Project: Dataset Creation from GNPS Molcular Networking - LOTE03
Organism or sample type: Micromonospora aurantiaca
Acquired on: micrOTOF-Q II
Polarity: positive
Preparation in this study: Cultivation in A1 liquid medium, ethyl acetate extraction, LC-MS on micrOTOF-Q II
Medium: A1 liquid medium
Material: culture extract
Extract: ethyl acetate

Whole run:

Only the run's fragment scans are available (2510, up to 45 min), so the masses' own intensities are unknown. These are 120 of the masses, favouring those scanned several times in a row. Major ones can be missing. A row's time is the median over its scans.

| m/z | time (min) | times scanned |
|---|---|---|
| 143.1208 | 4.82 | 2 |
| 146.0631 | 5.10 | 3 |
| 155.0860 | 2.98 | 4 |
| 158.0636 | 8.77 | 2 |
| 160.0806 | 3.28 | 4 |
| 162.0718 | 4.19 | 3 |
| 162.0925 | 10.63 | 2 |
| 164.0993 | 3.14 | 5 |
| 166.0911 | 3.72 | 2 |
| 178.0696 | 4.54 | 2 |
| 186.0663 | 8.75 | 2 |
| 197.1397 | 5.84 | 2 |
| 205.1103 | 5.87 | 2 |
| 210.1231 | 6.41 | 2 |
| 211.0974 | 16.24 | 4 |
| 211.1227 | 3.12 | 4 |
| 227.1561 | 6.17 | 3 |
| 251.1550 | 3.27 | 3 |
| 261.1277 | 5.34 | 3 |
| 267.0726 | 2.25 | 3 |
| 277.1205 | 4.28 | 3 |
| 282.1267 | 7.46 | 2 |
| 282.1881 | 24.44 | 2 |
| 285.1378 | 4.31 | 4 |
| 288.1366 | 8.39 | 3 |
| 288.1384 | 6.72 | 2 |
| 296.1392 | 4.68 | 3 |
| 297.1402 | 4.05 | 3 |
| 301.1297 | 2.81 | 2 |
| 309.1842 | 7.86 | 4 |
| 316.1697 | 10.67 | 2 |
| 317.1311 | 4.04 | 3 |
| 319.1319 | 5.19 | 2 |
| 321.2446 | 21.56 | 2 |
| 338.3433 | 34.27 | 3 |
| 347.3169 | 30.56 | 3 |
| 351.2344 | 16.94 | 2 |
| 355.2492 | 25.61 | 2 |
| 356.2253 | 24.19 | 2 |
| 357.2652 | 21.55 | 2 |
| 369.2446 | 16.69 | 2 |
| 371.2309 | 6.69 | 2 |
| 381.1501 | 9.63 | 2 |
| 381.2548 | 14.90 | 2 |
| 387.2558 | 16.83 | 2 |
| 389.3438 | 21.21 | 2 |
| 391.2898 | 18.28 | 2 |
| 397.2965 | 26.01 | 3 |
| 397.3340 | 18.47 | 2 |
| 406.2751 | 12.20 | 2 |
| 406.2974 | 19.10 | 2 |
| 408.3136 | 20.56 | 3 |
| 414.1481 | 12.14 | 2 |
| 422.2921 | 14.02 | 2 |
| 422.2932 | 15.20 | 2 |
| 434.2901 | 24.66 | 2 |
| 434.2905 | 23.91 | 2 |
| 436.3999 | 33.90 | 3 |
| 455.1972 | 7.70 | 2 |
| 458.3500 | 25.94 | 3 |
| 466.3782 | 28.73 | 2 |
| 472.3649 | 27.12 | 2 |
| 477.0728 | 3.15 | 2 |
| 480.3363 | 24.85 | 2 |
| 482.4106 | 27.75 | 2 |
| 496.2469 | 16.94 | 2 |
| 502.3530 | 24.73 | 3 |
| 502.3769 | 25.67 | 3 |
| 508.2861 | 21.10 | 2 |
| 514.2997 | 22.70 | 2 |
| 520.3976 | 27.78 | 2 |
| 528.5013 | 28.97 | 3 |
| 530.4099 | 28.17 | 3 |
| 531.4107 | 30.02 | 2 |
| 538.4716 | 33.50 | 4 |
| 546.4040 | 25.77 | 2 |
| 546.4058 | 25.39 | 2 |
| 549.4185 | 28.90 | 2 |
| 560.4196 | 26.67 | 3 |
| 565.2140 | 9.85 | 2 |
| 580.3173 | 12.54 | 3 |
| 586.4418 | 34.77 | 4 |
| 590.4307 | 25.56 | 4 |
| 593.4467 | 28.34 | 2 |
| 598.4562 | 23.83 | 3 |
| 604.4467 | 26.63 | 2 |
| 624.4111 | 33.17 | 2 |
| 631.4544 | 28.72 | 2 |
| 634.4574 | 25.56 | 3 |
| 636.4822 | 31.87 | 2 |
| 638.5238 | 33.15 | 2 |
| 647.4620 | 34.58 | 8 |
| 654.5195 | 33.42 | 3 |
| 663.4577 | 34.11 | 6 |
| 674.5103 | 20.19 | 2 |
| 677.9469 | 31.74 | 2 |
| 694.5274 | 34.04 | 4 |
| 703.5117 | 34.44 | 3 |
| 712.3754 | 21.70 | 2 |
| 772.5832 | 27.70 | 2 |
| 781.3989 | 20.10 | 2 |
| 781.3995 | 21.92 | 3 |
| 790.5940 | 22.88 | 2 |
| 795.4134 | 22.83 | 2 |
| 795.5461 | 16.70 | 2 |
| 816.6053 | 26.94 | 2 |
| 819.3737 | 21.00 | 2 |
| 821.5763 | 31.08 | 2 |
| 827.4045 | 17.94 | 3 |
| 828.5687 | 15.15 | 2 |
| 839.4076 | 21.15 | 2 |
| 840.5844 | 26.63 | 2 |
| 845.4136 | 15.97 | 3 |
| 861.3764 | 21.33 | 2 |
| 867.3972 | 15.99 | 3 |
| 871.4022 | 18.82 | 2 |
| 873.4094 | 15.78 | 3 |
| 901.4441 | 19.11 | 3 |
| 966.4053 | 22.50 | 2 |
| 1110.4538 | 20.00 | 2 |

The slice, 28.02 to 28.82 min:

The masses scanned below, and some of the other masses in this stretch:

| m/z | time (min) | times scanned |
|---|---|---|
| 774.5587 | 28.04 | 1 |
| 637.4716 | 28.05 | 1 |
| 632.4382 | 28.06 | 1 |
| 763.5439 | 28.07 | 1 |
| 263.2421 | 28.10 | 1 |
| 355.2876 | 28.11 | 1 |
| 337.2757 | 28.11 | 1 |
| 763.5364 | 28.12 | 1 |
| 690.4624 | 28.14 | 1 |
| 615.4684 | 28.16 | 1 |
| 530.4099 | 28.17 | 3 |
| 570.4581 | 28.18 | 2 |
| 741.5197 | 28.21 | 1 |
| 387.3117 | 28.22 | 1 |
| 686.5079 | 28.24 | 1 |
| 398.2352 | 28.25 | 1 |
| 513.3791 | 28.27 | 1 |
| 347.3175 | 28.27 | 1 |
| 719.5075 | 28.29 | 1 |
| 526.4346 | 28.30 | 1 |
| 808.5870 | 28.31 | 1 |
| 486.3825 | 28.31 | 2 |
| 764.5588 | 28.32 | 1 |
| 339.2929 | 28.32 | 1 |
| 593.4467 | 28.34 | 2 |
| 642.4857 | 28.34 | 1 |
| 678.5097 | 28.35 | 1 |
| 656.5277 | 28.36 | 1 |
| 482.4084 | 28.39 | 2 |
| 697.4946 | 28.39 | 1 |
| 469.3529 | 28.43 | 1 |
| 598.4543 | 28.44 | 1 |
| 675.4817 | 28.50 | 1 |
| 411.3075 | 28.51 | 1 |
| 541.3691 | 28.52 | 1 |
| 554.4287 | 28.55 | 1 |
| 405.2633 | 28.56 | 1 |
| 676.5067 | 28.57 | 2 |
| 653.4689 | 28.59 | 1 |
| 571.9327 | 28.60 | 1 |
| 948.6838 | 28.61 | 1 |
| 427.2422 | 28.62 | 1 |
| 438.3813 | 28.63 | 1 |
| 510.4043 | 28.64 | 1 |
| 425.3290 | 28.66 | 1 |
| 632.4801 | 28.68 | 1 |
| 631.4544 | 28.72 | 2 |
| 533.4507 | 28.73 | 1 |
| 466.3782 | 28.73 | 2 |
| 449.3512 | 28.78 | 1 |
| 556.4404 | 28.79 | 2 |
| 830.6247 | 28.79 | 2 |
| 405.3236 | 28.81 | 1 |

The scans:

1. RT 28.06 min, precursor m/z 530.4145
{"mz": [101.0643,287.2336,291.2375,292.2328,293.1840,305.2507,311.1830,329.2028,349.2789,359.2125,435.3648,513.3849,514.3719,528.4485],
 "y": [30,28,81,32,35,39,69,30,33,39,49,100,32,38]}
Mass differences fit NH3 to 513.3849. No confident formula. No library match.

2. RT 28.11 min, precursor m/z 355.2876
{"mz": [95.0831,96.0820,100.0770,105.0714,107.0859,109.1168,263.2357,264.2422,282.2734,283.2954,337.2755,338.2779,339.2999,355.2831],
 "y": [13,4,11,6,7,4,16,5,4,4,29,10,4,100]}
Ion formula probably C21H39O4+.

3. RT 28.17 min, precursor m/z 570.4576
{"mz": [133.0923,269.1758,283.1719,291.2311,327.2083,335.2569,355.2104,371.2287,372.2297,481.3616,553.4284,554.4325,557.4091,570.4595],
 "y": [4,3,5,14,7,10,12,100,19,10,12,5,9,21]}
Ion formula probably C29H64NO9+.
Structure candidates for C29H60O9 [M+NH4]+, most likely first: CCCCCCCCCCCC(C)OCCOCCOCCOCCOCCOCCOCCOCCO 0.24; CCCCCCCCCCC(CC)OCCOCCOCCOCCOCCOCCOCCOCCO (in silico) 0.03; none of these 0.73
Peaks: m/z 291.2311 C19H31O2+; m/z 371.2287 C16H35O9+; m/z 553.4284 C29H61O9+ loss of NH3; m/z 570.4595 precursor

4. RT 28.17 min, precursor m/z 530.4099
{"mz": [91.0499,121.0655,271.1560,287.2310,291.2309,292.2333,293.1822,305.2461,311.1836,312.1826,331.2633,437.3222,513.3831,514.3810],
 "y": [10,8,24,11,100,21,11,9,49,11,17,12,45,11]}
Ion formula probably C29H56NO7+.
Peaks: m/z 121.0655 C8H9O+; m/z 271.1560 C14H23O5+; m/z 291.2309 C19H31O2+; m/z 437.3222 C26H45O5+; m/z 513.3831 C29H53O7+ loss of NH3

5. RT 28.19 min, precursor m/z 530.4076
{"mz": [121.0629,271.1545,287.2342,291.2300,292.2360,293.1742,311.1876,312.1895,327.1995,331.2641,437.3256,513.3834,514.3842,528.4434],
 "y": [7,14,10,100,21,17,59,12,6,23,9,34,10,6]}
Ion formula probably C29H56NO7+.
Peaks: m/z 271.1545 C14H23O5+; m/z 287.2342 C20H31O+; m/z 291.2300 C19H31O2+; m/z 437.3256 C26H45O5+; m/z 513.3834 C29H53O7+ loss of NH3

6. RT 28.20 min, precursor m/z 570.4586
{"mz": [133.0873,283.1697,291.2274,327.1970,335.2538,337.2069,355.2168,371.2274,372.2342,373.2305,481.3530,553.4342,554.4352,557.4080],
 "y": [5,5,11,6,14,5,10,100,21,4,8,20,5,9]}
Ion C29H64NO9+, likely [M+NH4]+ of C29H60O9; structure open. Likely class: Organooxygen compounds. A better scan would help confirm this.
Structure candidates for C29H60O9 [M+NH4]+, most likely first: CCCCCCCCCCCCCOCCOCCOCCOCCOCCOCCOCCOCCO 0.17; none of these 0.83
Peaks: m/z 133.0873 C6H13O3+; m/z 371.2274 C16H35O9+; m/z 553.4342 C29H61O9+ loss of NH3

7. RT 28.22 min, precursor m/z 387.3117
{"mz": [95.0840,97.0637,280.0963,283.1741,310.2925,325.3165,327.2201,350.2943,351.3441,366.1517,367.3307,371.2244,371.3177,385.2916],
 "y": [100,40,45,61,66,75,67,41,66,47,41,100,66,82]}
No confident formula. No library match.

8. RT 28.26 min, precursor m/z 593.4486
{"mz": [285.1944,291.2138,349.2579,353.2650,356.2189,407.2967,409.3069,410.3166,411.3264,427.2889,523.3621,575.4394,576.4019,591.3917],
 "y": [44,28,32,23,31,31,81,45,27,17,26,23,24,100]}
Mass differences fit H2O to 575.4394. No confident formula. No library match.

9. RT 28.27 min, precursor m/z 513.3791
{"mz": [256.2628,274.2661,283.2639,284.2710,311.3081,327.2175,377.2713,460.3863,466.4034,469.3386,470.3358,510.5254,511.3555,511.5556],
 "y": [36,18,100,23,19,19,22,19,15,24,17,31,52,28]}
Ion formula probably C29H53O7+. Another ion of the same compound would help confirm this.

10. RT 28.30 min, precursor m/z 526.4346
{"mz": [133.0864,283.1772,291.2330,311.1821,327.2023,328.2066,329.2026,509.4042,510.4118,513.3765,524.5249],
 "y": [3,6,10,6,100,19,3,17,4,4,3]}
Ion C27H60NO8+, likely [M+NH4]+ of C27H56O8; structure open. A better scan would help confirm this.
Structure candidates for C27H56O8 [M+NH4]+, most likely first: CCCCCCCCCCCC(C)OCCOCCOCCOCCOCCOCCOCCO (in silico) 0.07; CCCCCCCC(CCCCC)OCCOCCOCCOCCOCCOCCOCCO 0.04; CCCCCCCCC(CCCC)OCCOCCOCCOCCOCCOCCOCCO 0.03; CCCCCCC(CCCCCC)OCCOCCOCCOCCOCCOCCOCCO (in silico) 0.03; none of these 0.83
Peaks: m/z 283.1772 C12H27O7+; m/z 327.2023 C14H31O8+; m/z 509.4042 C27H57O8+ loss of NH3

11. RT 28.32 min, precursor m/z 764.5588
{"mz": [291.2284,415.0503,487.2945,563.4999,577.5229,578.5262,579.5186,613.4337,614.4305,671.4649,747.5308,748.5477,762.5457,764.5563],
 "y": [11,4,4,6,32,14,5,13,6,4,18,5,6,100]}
Mass differences fit NH3 to 747.5308. No confident formula. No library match.

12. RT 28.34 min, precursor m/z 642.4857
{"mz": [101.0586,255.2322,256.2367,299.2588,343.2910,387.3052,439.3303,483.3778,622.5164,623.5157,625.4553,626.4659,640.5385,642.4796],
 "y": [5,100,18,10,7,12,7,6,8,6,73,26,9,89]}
Tentatively CCCCCCCCCCCCCC(=O)OCCOCCOCCOCCOCCOCCOCCOCCOCCO or a related isomer (C32H64O11, [M+NH4]+).
Peaks: m/z 101.0586 C5H9O2+; m/z 255.2322 C16H31O2+; m/z 299.2588 C18H35O3+; m/z 439.3303 C22H47O8+; m/z 625.4553 C32H65O11+ loss of NH3; m/z 642.4796 precursor

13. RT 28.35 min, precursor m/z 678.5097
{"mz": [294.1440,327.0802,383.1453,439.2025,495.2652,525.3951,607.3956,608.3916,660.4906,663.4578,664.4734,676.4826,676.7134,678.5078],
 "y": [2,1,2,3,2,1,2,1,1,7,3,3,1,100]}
Ion formula C36H73NO8P+; adduct and structure open. A better scan would help confirm this.

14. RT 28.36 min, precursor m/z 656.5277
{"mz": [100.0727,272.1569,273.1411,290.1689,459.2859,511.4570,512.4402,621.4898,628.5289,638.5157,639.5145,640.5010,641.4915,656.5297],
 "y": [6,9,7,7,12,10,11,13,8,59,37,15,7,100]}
Mass differences fit H2O to 638.5157, CO to 628.5289, H2O + NH3 to 621.4898. Tentative formulas, best first: C36H70N3O7+ 0.16. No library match.

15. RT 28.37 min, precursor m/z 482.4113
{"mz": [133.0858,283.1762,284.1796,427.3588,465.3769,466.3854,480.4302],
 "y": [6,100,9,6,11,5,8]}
Ion formula probably C25H56NO7+. A better scan would help confirm this.
Structure candidates for C25H52O7 [M+NH4]+, most likely first: CCCCCCCCCCCCCOCCOCCOCCOCCOCCOCCO 0.21; CCCCCCCCCCCC(C)OCCOCCOCCOCCOCCOCCO (in silico) 0.03; none of these 0.76
Peaks: m/z 283.1762 C12H27O7+; m/z 465.3769 C25H53O7+ loss of NH3

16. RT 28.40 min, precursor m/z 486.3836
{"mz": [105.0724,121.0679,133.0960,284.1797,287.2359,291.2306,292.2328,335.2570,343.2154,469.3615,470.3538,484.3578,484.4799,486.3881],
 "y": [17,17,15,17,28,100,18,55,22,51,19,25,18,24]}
Small ions: 133.0960 C5H13N2O2+. No confident formula. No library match.

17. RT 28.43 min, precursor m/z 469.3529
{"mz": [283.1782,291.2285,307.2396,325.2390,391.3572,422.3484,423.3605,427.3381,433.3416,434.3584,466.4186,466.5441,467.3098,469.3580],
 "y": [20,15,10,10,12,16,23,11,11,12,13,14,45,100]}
Mass differences fit C2H2O to 427.3381. No confident formula. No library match.

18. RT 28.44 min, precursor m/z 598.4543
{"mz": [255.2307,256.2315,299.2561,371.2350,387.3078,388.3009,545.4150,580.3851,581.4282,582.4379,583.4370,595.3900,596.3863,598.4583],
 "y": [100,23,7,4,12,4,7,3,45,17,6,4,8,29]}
Ion formula probably C30H64NO10+.
Peaks: m/z 255.2307 C16H31O2+; m/z 299.2561 C18H35O3+; m/z 581.4282 C30H61O10+ loss of NH3; m/z 598.4583 precursor

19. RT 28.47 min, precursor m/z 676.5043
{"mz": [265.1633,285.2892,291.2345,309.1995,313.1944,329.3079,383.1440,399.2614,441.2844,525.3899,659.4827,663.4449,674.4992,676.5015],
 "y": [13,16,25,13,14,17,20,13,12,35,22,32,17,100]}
Ion formula probably C36H70NO10+. A better scan would help confirm this.

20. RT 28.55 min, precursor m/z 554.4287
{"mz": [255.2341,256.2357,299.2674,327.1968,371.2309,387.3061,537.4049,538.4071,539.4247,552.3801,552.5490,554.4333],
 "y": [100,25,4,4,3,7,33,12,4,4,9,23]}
Ion C28H60NO9+, likely [M+NH4]+ of C28H56O9; structure open. Likely class: Fatty Acyls.
Structure candidates for C28H56O9 [M+NH4]+, most likely first: CCCCCCCCCCCCCC(=O)OCCOCCOCCOCCOCCOCCOCCO 0.50; none of these 0.50
Peaks: m/z 255.2341 C16H31O2+; m/z 537.4049 C28H57O9+ loss of NH3; m/z 554.4333 precursor

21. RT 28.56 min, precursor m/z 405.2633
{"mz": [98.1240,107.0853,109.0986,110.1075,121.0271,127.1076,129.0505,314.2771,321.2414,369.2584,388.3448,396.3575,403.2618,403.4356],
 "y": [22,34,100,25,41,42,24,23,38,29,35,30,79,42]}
No confident formula. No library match.

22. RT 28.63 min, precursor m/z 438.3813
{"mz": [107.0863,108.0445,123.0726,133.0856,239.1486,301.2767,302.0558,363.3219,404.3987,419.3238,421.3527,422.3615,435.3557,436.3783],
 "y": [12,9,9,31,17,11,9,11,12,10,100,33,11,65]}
Mass differences fit NH3 to 421.3527. Small ions: 107.0863 C8H11+. No confident formula. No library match.

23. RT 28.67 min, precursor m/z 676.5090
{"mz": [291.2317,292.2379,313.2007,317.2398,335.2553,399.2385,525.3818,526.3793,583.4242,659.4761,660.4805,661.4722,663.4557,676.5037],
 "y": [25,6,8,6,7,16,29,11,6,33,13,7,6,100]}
Ion formula probably C36H70NO10+.
Peaks: m/z 291.2317 C19H31O2+; m/z 313.2007 C17H29O5+; m/z 335.2553 C21H35O3+; m/z 583.4242 C33H59O8+; m/z 659.4761 C36H67O10+ loss of NH3; m/z 676.5037 precursor

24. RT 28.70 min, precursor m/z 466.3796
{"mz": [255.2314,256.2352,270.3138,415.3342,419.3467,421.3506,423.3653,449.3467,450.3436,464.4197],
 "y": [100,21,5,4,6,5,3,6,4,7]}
Tentatively CCCCCCCCCCCCCC(=O)OCCOCCOCCOCCOCCO or a related isomer (C24H48O7, [M+NH4]+). Likely class: Fatty Acyls.
Peaks: m/z 255.2314 C16H31O2+; m/z 270.3138 C18H40N+; m/z 421.3506 C23H49O6+ loss of CH3NO; m/z 449.3467 C24H49O7+ loss of NH3

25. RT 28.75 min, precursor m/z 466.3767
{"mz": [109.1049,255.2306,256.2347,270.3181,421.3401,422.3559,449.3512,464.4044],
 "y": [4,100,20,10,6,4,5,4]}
Tentatively CCCCCCCCCCCCCC(=O)OCCOCCOCCOCCOCCO or a related isomer (C24H48O7, [M+NH4]+).
Peaks: m/z 255.2306 C16H31O2+; m/z 270.3181 C18H40N+; m/z 449.3512 C24H49O7+ loss of NH3

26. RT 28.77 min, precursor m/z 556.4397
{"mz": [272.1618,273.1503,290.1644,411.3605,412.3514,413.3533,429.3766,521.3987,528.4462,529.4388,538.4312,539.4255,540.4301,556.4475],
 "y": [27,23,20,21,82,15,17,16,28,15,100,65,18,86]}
Mass differences fit H2O to 538.4312, CO to 528.4462, H2O + NH3 to 521.3987. No confident formula. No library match.

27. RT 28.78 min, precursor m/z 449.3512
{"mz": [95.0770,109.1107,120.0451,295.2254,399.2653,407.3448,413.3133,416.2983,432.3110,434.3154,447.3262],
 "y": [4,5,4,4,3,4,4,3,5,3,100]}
Appears at about the same time as scan 24, and the two masses fit one molecule, C24H48O7, as [M+NH4]+ there and [M+H]+ here. The ion is then C24H49O7+.

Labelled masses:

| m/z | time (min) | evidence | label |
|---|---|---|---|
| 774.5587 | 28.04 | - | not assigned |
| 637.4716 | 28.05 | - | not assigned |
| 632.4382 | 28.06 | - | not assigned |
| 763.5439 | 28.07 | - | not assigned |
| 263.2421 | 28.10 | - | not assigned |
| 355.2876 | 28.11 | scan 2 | tentatively C21H39O4+ |
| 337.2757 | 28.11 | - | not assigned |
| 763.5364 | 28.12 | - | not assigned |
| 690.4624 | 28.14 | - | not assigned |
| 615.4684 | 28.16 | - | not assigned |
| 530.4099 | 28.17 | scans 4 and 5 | tentatively C29H56NO7+, in a PEG-type series, so probably a contaminant |
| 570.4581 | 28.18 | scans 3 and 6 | probably C29H60O9 [M+NH4]+, in a PEG-type series, so probably a contaminant |
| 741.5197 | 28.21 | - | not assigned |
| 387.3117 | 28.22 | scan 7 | not assigned |
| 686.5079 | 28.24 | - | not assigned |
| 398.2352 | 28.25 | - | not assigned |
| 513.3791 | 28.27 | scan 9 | tentatively C29H53O7+ |
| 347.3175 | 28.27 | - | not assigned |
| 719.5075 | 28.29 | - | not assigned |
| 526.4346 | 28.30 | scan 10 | probably C27H56O8 [M+NH4]+, in a PEG-type series, so probably a contaminant |
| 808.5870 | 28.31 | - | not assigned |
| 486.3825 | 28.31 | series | likely a PEG-type polymer or detergent, one of a series 44.026 Da apart in neutral mass |
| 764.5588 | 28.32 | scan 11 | not assigned |
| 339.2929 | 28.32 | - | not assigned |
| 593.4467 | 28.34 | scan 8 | not assigned |
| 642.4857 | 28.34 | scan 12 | tentatively CCCCCCCCCCCCCC(=O)OCCOCCOCCOCCOCCOCCOCCOCCOCCO or an isomer, C32H64O11 [M+NH4]+, usually a lab contaminant |
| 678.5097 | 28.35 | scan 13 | probably C36H73NO8P+ |
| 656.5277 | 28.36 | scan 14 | not assigned |
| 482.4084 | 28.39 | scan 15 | tentatively C25H56NO7+, in a PEG-type series, so probably a contaminant |
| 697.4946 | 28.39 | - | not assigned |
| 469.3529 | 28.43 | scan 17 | not assigned |
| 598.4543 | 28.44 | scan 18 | tentatively C30H64NO10+ |
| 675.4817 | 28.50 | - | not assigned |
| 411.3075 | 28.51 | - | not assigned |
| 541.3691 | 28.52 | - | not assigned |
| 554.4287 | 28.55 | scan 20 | probably C28H56O9 [M+NH4]+ |
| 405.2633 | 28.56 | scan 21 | not assigned |
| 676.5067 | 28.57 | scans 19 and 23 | tentatively C36H70NO10+ |
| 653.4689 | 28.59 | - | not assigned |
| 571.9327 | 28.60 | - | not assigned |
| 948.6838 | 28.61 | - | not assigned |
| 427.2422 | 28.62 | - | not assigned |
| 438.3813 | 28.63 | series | likely a PEG-type polymer or detergent, one of a series 44.026 Da apart in neutral mass |
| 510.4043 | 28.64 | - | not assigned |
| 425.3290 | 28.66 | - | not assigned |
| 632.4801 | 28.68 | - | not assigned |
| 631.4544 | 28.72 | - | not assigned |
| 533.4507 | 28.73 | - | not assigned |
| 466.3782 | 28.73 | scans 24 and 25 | tentatively CCCCCCCCCCCCCC(=O)OCCOCCOCCOCCOCCO or an isomer, C24H48O7 [M+NH4]+, usually a lab contaminant |
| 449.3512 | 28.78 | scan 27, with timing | probably [M+H]+ of the molecule that gives 466.3782 (tentatively CCCCCCCCCCCCCC(=O)OCCOCCOCCOCCOCCO or an isomer), usually a lab contaminant |
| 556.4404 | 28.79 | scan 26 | not assigned |
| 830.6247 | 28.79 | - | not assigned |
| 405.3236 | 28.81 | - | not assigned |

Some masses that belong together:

- At 28.73 min, 2 masses probably come from one molecule, tentatively CCCCCCCCCCCCCC(=O)OCCOCCOCCOCCOCCO or an isomer (C24H48O7), usually a lab contaminant: 466.3782 [M+NH4]+ and 449.3512 [M+H]+.